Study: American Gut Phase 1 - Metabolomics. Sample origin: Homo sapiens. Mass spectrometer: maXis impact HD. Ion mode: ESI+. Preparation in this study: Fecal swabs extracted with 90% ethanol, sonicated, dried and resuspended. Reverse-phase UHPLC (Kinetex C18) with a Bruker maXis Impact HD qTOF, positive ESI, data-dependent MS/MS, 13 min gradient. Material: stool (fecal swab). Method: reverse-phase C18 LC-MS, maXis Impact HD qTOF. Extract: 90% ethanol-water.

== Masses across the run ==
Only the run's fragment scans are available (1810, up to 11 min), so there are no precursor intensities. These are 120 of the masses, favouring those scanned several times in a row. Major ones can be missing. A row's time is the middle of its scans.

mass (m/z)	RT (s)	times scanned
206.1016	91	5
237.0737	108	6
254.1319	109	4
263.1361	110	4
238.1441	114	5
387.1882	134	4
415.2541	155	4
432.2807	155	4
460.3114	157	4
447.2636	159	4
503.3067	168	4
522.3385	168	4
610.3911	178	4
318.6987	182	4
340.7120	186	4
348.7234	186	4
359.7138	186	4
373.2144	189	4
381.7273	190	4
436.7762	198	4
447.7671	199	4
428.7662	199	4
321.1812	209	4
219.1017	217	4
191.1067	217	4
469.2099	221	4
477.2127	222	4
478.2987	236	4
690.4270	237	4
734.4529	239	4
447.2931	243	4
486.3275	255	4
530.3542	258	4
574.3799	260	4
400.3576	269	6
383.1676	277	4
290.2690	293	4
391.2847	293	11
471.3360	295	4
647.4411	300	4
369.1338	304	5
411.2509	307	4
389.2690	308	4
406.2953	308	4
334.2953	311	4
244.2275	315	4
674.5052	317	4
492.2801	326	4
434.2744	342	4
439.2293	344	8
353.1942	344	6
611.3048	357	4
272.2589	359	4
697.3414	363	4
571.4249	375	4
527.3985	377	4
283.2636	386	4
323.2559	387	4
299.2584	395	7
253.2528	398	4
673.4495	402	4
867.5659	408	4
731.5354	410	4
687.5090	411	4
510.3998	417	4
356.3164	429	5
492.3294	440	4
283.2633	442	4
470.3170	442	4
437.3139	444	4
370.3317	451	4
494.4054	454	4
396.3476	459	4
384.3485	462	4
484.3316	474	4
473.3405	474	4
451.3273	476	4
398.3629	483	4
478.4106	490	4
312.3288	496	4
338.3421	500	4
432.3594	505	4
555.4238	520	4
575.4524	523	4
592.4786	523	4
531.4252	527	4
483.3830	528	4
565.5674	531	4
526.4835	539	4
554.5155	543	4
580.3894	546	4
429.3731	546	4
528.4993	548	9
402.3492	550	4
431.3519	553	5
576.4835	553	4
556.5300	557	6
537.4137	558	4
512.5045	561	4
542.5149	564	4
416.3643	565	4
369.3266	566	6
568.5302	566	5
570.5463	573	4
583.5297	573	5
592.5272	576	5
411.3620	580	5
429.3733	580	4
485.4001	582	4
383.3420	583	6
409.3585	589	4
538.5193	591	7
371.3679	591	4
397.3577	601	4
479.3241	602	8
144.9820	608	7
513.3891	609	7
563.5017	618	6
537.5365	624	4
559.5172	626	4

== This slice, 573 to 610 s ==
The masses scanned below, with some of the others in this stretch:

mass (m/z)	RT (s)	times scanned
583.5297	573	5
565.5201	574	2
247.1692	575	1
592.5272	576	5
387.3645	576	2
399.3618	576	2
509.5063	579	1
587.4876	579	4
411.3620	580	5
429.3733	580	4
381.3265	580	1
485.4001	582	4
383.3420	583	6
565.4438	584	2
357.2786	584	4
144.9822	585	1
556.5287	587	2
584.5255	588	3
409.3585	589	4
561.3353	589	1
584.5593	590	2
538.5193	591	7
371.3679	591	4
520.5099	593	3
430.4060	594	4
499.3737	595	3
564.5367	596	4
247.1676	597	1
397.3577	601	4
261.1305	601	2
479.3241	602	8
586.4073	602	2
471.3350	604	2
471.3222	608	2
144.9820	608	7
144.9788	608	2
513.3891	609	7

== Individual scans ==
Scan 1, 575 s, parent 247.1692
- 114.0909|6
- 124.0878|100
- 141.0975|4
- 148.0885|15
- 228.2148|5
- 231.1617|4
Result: Composition C16H23O2+; not identified further.
Annotated peaks:
148.0885: C10H12O+•

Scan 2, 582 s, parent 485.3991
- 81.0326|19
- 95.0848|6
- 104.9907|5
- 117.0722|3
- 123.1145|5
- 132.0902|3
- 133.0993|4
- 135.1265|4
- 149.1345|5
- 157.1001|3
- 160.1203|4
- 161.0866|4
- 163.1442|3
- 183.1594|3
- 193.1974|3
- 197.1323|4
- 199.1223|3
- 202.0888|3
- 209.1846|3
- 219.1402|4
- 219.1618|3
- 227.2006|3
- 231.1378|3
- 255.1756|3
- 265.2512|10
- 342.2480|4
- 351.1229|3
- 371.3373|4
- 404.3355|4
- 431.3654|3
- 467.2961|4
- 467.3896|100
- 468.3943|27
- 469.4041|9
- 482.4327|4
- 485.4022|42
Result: Composition C32H53O3+; not identified further.
Annotated peaks:
485.4022: C32H53O3+ (precursor)
467.3896: C32H51O2+ loss of H2O
265.2512: C18H33O+
95.0848: C7H11+
81.0326: C5H5O+

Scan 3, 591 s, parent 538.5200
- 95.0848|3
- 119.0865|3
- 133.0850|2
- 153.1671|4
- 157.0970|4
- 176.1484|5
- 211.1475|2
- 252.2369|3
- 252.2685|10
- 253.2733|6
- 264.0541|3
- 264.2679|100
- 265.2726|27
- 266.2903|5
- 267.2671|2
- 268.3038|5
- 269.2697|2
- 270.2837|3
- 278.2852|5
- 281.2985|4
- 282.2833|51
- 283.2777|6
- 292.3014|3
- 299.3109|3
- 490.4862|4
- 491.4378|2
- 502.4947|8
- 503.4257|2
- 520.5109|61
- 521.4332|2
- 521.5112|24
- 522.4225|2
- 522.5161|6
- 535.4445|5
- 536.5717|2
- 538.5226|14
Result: A weak lead: Cer 34:1;O2, C34H67NO3, [M+H]+. This scan alone may not settle the call.
Annotated peaks:
538.5226: C34H68NO3+ (precursor)
520.5109: C34H66NO2+ loss of H2O
278.2852: C19H36N+
264.2679: C18H34N+
252.2685: C17H34N+

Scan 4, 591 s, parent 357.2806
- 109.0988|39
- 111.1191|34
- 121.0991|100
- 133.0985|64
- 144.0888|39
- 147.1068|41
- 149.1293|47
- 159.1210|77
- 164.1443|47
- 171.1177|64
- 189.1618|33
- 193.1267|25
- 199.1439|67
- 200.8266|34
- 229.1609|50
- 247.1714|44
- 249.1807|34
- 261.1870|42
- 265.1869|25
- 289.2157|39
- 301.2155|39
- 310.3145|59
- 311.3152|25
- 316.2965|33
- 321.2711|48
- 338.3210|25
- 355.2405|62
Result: Low-mass fragments fit 171.1177 C13H15+, 164.1443 C11H18N+.

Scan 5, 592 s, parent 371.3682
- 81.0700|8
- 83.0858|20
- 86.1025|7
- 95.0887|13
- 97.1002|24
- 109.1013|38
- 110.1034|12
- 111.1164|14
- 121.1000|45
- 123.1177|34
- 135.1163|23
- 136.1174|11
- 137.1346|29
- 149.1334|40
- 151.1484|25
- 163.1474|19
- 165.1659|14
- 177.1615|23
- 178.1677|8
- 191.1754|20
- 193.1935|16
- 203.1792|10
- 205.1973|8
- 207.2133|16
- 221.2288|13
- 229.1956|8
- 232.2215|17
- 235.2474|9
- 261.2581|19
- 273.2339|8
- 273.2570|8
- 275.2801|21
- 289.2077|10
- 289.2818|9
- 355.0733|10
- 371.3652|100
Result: Tentative composition C27H47+.

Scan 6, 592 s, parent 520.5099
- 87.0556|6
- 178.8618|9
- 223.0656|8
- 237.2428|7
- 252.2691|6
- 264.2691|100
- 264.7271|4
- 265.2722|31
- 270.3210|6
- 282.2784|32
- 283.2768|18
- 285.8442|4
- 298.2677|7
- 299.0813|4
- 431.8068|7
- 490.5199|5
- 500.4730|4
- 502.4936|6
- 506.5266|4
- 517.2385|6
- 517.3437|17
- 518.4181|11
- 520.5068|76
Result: Composition C34H66NO2+; not identified further. Likely class: Sphingolipids. This scan alone may not settle the call.
Annotated peaks:
520.5068: C34H66NO2+ (precursor)
282.2784: C18H36NO+
264.2691: C18H34N+
252.2691: C17H34N+

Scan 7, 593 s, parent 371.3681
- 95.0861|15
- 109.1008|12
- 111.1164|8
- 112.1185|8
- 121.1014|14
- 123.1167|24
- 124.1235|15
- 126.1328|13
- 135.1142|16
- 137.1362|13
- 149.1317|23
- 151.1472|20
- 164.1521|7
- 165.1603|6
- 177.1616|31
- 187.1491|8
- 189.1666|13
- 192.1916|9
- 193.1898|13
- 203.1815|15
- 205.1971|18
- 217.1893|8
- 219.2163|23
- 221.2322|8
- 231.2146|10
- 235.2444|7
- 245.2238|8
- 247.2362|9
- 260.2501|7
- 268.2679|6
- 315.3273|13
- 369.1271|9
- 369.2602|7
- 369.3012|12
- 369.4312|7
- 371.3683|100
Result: Tentative composition C27H47+.

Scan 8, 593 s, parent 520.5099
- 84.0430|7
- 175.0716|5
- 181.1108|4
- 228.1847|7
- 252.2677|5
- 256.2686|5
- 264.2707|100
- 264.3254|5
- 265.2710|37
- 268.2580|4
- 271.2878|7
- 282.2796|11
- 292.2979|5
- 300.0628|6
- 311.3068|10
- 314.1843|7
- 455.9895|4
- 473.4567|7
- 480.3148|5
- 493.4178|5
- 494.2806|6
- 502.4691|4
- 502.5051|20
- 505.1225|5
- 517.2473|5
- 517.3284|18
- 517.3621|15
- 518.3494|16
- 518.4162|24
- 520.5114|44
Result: Composition C34H66NO2+; not identified further.

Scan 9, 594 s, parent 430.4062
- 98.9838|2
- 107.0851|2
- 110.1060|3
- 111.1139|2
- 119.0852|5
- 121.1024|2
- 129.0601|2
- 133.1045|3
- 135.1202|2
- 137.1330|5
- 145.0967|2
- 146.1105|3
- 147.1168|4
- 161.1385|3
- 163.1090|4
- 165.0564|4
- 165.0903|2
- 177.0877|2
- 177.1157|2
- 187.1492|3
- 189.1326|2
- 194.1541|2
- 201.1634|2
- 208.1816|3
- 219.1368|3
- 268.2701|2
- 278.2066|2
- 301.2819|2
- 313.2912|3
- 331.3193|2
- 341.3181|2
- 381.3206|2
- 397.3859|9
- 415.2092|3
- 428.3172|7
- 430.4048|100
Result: Tentative composition C29H52NO+. This scan alone may not settle the call.

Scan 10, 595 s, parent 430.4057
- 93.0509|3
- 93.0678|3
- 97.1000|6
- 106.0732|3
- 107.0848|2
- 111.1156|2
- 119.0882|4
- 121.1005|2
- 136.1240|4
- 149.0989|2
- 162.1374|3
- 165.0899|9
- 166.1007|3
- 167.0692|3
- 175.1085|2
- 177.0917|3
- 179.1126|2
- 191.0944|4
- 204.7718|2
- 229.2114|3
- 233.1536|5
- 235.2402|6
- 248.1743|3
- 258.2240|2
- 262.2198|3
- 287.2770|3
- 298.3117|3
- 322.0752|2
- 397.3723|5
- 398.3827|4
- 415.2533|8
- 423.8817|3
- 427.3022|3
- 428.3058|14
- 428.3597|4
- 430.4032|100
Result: Tentative composition C29H52NO+. This scan alone may not settle the call.

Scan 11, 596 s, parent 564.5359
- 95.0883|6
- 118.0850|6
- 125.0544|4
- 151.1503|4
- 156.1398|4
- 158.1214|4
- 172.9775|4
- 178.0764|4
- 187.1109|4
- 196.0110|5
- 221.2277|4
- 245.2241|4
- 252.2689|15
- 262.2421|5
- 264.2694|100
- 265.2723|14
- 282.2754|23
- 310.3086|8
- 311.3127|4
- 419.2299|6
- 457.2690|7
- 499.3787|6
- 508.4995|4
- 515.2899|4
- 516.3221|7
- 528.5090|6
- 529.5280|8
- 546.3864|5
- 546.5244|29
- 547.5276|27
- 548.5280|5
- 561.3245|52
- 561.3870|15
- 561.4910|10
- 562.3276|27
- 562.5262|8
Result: Composition C36H70NO3+; not identified further. This scan alone may not settle the call.

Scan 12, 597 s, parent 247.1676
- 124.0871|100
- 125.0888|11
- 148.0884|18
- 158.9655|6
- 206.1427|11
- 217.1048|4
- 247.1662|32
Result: Tentative composition C12H19N6+. This scan alone may not settle the call.
Annotated peaks:
247.1662: C12H19N6+ (precursor)
124.0871: C6H10N3+ loss of C6H9N3

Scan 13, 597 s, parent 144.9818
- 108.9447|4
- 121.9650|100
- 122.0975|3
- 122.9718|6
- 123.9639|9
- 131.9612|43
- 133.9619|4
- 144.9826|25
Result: Reads as inorganic or metal-containing ion.

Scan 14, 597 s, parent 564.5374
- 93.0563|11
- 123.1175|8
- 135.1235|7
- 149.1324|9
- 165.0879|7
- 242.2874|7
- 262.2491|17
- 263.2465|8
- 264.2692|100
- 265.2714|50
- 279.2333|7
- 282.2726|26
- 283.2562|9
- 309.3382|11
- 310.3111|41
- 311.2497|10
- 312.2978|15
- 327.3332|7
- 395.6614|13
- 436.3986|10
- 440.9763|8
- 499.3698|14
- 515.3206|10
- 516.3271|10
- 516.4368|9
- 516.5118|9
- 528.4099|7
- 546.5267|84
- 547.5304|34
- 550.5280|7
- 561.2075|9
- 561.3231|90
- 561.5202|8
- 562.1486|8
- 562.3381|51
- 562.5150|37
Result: Probably Cer 36:2;O2, C36H69NO3, as [M+H]+.

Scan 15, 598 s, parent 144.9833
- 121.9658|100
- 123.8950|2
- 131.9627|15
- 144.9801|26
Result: Tentative composition C5H2N2NaS+. Much of the strong signal is not assigned to this ion.

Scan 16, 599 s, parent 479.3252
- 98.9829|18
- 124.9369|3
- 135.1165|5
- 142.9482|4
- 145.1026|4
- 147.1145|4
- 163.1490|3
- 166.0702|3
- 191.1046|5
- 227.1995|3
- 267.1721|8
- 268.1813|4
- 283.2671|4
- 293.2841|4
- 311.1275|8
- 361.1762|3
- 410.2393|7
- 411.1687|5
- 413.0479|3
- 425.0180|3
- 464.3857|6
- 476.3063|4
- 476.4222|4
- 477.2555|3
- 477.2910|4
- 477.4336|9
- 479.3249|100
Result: Low-mass fragments fit 163.1490 C12H19+, 135.1165 C10H15+.

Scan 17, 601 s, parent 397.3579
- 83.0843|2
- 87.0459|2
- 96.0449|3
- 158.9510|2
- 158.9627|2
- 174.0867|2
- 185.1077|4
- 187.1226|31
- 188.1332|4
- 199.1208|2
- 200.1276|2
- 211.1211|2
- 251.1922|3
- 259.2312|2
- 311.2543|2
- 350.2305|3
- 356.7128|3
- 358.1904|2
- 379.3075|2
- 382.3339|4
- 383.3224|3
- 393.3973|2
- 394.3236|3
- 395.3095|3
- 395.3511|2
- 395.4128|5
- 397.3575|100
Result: Tentative composition C27H45N2+.
Annotated peaks:
397.3575: C27H45N2+ (precursor)
382.3339: C26H42N2+•
187.1226: C12H15N2+
185.1077: C12H13N2+

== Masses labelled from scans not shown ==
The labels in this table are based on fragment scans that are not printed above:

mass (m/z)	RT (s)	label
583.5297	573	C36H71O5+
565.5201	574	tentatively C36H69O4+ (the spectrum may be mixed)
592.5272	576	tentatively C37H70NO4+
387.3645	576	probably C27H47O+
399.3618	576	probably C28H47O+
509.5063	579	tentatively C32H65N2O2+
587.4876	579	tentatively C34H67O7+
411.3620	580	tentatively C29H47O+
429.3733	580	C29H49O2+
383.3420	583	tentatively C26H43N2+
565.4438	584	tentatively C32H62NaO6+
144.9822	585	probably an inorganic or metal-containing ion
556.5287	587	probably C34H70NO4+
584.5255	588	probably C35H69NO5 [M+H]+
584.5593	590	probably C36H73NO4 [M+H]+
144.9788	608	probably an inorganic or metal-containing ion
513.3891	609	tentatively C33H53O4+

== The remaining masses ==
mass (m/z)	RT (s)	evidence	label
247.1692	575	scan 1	C16H23O2+
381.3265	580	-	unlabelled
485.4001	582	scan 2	C32H53O3+
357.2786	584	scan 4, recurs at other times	unlabelled (perhaps background, or a peak's tail)
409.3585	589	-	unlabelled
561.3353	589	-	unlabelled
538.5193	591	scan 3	tentatively Cer 34:1;O2, C34H67NO3 [M+H]+
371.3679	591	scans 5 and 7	tentatively C27H47+
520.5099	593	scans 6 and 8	probably C34H66NO2+
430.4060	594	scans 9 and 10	tentatively C29H52NO+
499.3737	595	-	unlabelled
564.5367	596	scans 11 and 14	likely Cer 36:2;O2, C36H69NO3 [M+H]+
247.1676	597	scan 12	tentatively C12H19N6+
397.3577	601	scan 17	tentatively C27H45N2+
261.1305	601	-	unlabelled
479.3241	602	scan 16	unlabelled
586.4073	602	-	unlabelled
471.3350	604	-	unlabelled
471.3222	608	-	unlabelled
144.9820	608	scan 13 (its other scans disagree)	probably an inorganic or metal-containing ion